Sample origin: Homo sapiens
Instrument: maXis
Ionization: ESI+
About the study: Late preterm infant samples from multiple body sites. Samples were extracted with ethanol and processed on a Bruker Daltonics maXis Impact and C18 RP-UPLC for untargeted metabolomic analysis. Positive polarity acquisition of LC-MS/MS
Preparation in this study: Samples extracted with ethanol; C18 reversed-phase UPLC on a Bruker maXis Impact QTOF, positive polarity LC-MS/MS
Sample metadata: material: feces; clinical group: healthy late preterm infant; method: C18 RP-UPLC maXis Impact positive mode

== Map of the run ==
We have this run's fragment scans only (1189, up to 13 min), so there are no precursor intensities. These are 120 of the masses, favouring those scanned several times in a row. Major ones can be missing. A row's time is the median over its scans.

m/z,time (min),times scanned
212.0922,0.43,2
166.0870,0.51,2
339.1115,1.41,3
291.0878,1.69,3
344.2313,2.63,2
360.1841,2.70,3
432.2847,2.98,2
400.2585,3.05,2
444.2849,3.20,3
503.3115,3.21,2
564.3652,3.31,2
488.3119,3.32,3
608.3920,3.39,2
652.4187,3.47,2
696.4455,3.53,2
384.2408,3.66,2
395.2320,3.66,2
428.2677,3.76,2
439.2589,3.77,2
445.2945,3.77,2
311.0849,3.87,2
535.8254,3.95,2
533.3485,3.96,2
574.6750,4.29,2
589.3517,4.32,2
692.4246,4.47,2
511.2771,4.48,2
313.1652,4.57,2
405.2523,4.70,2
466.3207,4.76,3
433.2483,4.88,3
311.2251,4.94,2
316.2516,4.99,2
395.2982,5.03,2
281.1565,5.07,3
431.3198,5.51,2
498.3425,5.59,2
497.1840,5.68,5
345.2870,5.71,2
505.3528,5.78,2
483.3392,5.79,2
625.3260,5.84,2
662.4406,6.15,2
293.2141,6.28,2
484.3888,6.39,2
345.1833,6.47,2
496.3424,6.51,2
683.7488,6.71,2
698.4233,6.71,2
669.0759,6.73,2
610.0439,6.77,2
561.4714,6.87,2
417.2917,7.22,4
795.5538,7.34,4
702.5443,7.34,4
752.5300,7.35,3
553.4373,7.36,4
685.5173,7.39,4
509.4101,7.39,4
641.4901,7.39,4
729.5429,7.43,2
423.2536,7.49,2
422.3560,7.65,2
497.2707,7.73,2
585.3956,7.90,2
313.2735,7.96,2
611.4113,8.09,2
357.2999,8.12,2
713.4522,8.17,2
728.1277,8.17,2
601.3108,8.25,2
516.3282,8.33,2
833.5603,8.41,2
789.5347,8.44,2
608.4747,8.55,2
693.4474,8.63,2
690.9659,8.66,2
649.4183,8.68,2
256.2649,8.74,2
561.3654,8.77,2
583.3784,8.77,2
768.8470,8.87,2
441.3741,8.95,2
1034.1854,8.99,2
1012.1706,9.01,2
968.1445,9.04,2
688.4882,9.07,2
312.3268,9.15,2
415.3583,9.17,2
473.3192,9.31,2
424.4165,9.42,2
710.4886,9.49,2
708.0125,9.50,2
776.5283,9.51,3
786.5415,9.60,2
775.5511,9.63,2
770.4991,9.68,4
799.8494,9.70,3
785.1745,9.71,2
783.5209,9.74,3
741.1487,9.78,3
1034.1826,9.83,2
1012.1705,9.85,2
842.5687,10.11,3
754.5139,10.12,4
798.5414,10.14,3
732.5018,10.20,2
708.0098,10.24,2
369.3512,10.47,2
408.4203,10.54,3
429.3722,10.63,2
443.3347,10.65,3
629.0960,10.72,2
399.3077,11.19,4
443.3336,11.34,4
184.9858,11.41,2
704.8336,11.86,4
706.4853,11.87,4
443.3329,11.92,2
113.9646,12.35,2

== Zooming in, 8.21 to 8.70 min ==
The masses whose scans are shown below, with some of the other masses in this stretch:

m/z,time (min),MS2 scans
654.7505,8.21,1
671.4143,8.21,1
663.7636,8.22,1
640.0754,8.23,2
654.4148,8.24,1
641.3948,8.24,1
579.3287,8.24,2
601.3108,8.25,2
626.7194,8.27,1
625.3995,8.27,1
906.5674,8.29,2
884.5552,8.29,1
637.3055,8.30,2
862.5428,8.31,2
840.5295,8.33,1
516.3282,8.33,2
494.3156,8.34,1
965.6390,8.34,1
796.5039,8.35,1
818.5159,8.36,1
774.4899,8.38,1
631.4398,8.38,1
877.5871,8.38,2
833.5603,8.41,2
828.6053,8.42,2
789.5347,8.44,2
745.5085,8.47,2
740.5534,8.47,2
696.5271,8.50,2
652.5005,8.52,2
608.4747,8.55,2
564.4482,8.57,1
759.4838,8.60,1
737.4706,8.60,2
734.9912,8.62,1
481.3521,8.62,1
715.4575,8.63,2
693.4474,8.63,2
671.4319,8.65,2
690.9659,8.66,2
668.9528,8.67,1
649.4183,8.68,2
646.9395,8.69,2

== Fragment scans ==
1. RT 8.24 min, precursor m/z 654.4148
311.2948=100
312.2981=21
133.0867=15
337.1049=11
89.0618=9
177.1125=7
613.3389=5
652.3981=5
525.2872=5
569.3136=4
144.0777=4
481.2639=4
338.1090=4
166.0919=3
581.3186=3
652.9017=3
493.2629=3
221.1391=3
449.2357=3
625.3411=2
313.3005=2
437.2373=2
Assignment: Small ions: 89.0618 C4H9O2+. Candidate ion formulas, none certain: C33H62NNaO8P+, score 0.24.

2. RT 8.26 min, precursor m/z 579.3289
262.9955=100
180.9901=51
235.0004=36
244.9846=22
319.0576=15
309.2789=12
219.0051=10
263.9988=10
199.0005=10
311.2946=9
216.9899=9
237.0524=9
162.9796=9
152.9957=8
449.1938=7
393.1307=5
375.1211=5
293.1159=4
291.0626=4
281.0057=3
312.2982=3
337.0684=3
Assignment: Tentative composition C28H52O10P+.
Peak assignments:
152.9957 = C3H6O5P+
162.9796 = C4H4O5P+
180.9901 = C4H6O6P+
199.0005 = C4H8O7P+
216.9899 = C7H6O6P+
219.0051 = C7H8O6P+
235.0004 = C7H8O7P+
237.0524 = C8H14O6P+
244.9846 = C8H6O7P+
262.9955 = C8H8O8P+
309.2789 = C20H37O2+
311.2946 = C20H39O2+
393.1307 = C16H26O9P+
449.1938 = C20H34O9P+

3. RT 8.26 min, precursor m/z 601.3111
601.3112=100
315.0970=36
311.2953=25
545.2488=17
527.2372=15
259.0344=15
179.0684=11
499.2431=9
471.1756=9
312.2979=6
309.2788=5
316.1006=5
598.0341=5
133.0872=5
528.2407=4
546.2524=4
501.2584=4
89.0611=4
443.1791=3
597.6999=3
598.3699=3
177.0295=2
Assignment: Likely formula C28H51O10P ([M+Na]+, ion C28H51NaO10P+).
Peak assignments:
89.0611 = C4H9O2+
177.0295 = C4H11NaO4P+
179.0684 = C8H12NaO3+
311.2953 = C20H39O2+
471.1756 = C20H33NaO9P+
499.2431 = C23H41NaO8P+
501.2584 = C23H43NaO8P+
527.2372 = C24H41NaO9P+
545.2488 = C24H43NaO10P+
601.3112 = precursor

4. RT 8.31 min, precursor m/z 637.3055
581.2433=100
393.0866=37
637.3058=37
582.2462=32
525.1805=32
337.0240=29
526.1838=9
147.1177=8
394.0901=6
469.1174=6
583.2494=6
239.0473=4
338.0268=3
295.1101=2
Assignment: Tentative composition C33H51O8P2+.
Peak assignments:
147.1177 = C11H15+
393.0866 = C15H23O8P2+
469.1174 = C21H27O8P2+
525.1805 = C25H35O8P2+
581.2433 = C29H43O8P2+
637.3058 = precursor
Possible structures for C33H50O8P2 [M+H]+ (probability):
CC(C)(C)c1ccc(OP2(=O)OCC3(CO2)COP(=O)(Oc2ccc(C(C)(C)C)cc2C(C)(C)C)OC3)c(C(C)(C)C)c1 0.47
not listed 0.53

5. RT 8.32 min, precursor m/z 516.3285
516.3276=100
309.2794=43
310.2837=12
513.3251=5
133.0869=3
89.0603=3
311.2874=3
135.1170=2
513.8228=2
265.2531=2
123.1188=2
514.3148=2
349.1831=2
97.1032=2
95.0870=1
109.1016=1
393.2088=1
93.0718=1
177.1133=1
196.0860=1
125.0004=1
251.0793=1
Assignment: Candidate ion formulas, none certain: C30H47NO4P+, score 0.55. Top candidate: [M+H]+ of C30H46NO4P. If C30H47NO4P+: assigned ions: 265.2531 C18H33O+, 135.1170 C10H15+, 123.1188 C9H15+.

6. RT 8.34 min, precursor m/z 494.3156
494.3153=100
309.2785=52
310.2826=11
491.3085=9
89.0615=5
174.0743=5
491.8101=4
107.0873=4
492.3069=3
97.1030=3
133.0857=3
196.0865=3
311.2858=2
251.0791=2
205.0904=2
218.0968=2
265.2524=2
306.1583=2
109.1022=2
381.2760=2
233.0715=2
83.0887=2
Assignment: Small ions: 107.0873 C8H11+, 97.1030 C7H13+, 89.0615 C4H9O2+.

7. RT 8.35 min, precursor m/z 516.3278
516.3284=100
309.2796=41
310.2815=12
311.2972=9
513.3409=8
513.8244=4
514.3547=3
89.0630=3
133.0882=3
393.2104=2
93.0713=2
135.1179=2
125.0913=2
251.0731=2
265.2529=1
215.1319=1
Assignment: Tentative composition C30H47NO4P+. This ion alone may not settle the call.

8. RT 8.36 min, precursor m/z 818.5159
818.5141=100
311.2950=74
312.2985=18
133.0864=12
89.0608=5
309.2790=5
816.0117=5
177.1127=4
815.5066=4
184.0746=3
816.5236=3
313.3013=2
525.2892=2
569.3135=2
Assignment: Probably SHexCer 34:1;O3, C40H77NO12S, as [M+Na]+. This ion alone may not settle the call.
Peak assignments:
89.0608 = C4H9O2+
311.2950 = C20H39O2+
818.5141 = precursor

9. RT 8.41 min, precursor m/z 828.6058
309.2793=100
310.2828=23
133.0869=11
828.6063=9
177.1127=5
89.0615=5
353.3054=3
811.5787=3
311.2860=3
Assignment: [M+NH4]+ of C42H82O14; a weak lead is CCCCCCCCC=CCCCCCCCC(=O)OCCOCCOCCOCCOCCOCCOCCOCCOCCOCCOCCOCCO or something close to it.
Peak assignments:
89.0615 = C4H9O2+
309.2793 = C20H37O2+
828.6063 = precursor

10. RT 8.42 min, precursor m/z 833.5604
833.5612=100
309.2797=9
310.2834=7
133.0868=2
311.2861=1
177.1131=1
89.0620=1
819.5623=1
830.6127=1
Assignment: Elutes with scan 9, and together they fit one molecule, C42H82O14, as [M+NH4]+ there and [M+Na]+ here. [M+Na]+ of C42H82O14; a weak lead is CCCCCCCCC=CCCCCCCCC(=O)OCCOCCOCCOCCOCCOCCOCCOCCOCCOCCOCCOCCO or something close to it. This ion alone may not settle the call.
Peak assignments:
89.0620 = C4H9O2+
833.5612 = precursor

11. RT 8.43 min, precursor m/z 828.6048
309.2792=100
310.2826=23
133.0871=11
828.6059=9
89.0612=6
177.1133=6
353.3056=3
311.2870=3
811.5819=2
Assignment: [M+NH4]+ of C42H82O14; a weak lead is CCCCCCCCC=CCCCCCCCC(=O)OCCOCCOCCOCCOCCOCCOCCOCCOCCOCCOCCOCCO or something close to it.
Peak assignments:
89.0612 = C4H9O2+
309.2792 = C20H37O2+
828.6059 = precursor

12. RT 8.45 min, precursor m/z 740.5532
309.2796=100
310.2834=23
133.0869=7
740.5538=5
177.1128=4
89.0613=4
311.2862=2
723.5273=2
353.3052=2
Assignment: Likely formula C38H74O12 ([M+NH4]+, ion C38H78NO12+). Class: Fatty Acyls.
Peak assignments:
309.2796 = C20H37O2+
740.5538 = precursor
Possible structures for C38H74O12 [M+NH4]+ (probability):
CCCCCCCCC=CCCCCCCCC(=O)OCCOCCOCCOCCOCCOCCOCCOCCOCCOCCO (in silico) 0.22
not listed 0.78

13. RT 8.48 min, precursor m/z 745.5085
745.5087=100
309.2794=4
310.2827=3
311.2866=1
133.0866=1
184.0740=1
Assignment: Elutes with scan 12, and together they fit one molecule, C38H74O12, as [M+NH4]+ there and [M+Na]+ here. That would make the ion C38H74NaO12+.

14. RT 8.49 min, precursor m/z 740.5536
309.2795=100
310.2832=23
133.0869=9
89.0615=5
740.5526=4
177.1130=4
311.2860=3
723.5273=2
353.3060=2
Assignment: Likely formula C38H74O12 ([M+NH4]+, ion C38H78NO12+). Class: Fatty Acyls.
Peak assignments:
89.0615 = C4H9O2+
309.2795 = C20H37O2+
740.5526 = precursor
Possible structures for C38H74O12 [M+NH4]+ (probability):
CCCCCCCCC=CCCCCCCCC(=O)OCCOCCOCCOCCOCCOCCOCCOCCOCCOCCO (in silico) 0.22
not listed 0.78

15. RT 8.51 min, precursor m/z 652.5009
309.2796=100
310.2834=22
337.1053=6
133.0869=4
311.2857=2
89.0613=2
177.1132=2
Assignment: [M+NH4]+ of C34H66O10; a weak lead is CCCCCCCCC=CCCCCCCCC(=O)OCCOCCOCCOCCOCCOCCOCCOCCO or something close to it. Class: Fatty Acyls.
Peak assignments:
309.2796 = C20H37O2+

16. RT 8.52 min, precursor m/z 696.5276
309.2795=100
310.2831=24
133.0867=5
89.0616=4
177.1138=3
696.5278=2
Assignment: [M+NH4]+ of C36H70O11; a weak lead is CCCCCCCCC=CCCCCCCCC(=O)OCCOCCOCCOCCOCCOCCOCCOCCOCCO or something close to it.
Peak assignments:
309.2795 = C20H37O2+
696.5278 = precursor

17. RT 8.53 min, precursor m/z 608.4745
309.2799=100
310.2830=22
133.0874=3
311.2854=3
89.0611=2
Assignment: Likely formula C32H62O9 ([M+NH4]+, ion C32H66NO9+). Class: Fatty Acyls.
Peak assignments:
309.2799 = C20H37O2+
Possible structures for C32H62O9 [M+NH4]+ (probability):
CCCCCCCCC=CCCCCCCCC(=O)OCCOCCOCCOCCOCCOCCOCCO (in silico) 0.17
not listed 0.83

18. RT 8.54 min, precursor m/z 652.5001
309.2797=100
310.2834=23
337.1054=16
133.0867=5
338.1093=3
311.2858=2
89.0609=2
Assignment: [M+NH4]+ of C34H66O10; a weak lead is CCCCCCCCC=CCCCCCCCC(=O)OCCOCCOCCOCCOCCOCCOCCOCCO or something close to it. Class: Fatty Acyls.
Peak assignments:
309.2797 = C20H37O2+

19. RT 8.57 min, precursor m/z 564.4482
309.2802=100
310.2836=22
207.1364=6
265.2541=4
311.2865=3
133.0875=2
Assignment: [M+NH4]+ of C30H58O8; a weak lead is CCCCCCCCC=CCCCCCCCC(=O)OCCOCCOCCOCCOCCOCCO or something close to it.
Peak assignments:
309.2802 = C20H37O2+

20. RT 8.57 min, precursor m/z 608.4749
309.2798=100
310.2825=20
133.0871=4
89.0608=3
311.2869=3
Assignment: Likely formula C32H62O9 ([M+NH4]+, ion C32H66NO9+). Class: Fatty Acyls.
Peak assignments:
309.2798 = C20H37O2+
Possible structures for C32H62O9 [M+NH4]+ (probability):
CCCCCCCCC=CCCCCCCCC(=O)OCCOCCOCCOCCOCCOCCOCCO (in silico) 0.17
not listed 0.83

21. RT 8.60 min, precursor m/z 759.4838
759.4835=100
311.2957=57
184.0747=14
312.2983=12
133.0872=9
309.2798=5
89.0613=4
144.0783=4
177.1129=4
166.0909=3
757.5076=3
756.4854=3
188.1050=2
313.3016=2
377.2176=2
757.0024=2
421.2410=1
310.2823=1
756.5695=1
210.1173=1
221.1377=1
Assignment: Small ions: 89.0613 C4H9O2+. Candidate ion formulas, none certain: C40H72O11P+, score 0.10.

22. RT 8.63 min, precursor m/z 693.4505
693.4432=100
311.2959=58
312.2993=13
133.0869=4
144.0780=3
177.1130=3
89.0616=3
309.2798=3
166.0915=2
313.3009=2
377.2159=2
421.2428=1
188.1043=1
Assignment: Candidate ion formulas, none certain: C39H66O8P+, score 0.20.

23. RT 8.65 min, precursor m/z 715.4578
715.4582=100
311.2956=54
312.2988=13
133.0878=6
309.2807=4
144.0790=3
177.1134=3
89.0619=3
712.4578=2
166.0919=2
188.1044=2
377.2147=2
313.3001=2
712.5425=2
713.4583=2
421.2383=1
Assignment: Small ions: 89.0619 C4H9O2+. Candidate ion formulas, none certain: C38H68O10P+, score 0.34.

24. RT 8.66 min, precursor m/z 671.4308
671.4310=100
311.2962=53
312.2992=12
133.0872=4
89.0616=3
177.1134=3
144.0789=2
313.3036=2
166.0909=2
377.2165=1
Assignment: Small ions: 89.0616 C4H9O2+. Candidate ion formulas, none certain: C36H64O9P+, score 0.21.

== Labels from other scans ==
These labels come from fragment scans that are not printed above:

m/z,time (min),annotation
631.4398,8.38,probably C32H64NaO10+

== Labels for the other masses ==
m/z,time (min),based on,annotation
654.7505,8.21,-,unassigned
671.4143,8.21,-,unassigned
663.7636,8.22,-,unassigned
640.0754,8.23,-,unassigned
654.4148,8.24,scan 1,unassigned
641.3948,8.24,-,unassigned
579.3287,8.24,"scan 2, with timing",probably [M+H]+ of the molecule that gives 601.3108 (C28H51O10P)
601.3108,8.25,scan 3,probably C28H51O10P [M+Na]+
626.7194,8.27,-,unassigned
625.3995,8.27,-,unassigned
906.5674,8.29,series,"likely a PEG-type polymer or detergent, one of a series 44.026 Da apart in neutral mass"
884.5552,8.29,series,"likely a PEG-type polymer or detergent, one of a series 44.026 Da apart in neutral mass"
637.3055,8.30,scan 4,tentatively C33H51O8P2+
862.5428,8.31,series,"likely a PEG-type polymer or detergent, one of a series 44.026 Da apart in neutral mass"
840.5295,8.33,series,"likely a PEG-type polymer or detergent, one of a series 44.026 Da apart in neutral mass"
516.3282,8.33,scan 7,tentatively C30H47NO4P+
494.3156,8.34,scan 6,unassigned
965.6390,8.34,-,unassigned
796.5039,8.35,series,"likely a PEG-type polymer or detergent, one of a series 44.026 Da apart in neutral mass"
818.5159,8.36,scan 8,"likely SHexCer 34:1;O3, C40H77NO12S [M+Na]+, though it lies in a PEG-type series"
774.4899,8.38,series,"likely a PEG-type polymer or detergent, one of a series 44.026 Da apart in neutral mass"
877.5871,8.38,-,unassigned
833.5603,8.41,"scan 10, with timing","probably [M+Na]+ of the molecule that gives 828.6053 (C42H82O14), usually a lab contaminant"
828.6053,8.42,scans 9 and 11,"tentatively CCCCCCCCC=CCCCCCCCC(=O)OCCOCCOCCOCCOCCOCCOCCOCCOCCOCCOCCOCCO or an isomer, C42H82O14 [M+NH4]+, usually a lab contaminant"
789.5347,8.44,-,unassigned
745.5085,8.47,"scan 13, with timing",probably [M+Na]+ of the molecule that gives 740.5534 (C38H74O12)
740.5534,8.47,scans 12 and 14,probably C38H74O12 [M+NH4]+
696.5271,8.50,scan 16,"tentatively CCCCCCCCC=CCCCCCCCC(=O)OCCOCCOCCOCCOCCOCCOCCOCCOCCO or an isomer, C36H70O11 [M+NH4]+, usually a lab contaminant"
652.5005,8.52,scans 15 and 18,"tentatively CCCCCCCCC=CCCCCCCCC(=O)OCCOCCOCCOCCOCCOCCOCCOCCO or an isomer, C34H66O10 [M+NH4]+, usually a lab contaminant"
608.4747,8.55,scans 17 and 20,probably C32H62O9 [M+NH4]+
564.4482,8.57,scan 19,"tentatively CCCCCCCCC=CCCCCCCCC(=O)OCCOCCOCCOCCOCCOCCO or an isomer, C30H58O8 [M+NH4]+, usually a lab contaminant"
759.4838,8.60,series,"likely a PEG-type polymer or detergent, one of a series 44.026 Da apart in neutral mass"
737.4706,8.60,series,"likely a PEG-type polymer or detergent, one of a series 44.026 Da apart in neutral mass"
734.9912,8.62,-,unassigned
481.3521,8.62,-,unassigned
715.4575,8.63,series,"likely a PEG-type polymer or detergent, one of a series 44.026 Da apart in neutral mass"
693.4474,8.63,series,"likely a PEG-type polymer or detergent, one of a series 44.026 Da apart in neutral mass"
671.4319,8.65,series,"likely a PEG-type polymer or detergent, one of a series 44.026 Da apart in neutral mass"
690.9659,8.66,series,"likely a PEG-type polymer or detergent, one of a series 44.026 Da apart in neutral mass"
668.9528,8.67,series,"likely a PEG-type polymer or detergent, one of a series 44.026 Da apart in neutral mass"
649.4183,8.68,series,"likely a PEG-type polymer or detergent, one of a series 44.026 Da apart in neutral mass"
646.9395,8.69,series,"likely a PEG-type polymer or detergent, one of a series 44.026 Da apart in neutral mass"

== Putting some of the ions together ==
- At 8.25 min, 2 masses probably come from one molecule, C28H51O10P: 601.3108 [M+Na]+ and 579.3287 [M+H]+.
- At 8.42 min, 2 masses probably come from one molecule, tentatively CCCCCCCCC=CCCCCCCCC(=O)OCCOCCOCCOCCOCCOCCOCCOCCOCCOCCOCCOCCO or an isomer (C42H82O14), usually a lab contaminant: 828.6053 [M+NH4]+ and 833.5603 [M+Na]+.
- At 8.47 min, 2 masses probably come from one molecule, C38H74O12: 740.5534 [M+NH4]+ and 745.5085 [M+Na]+.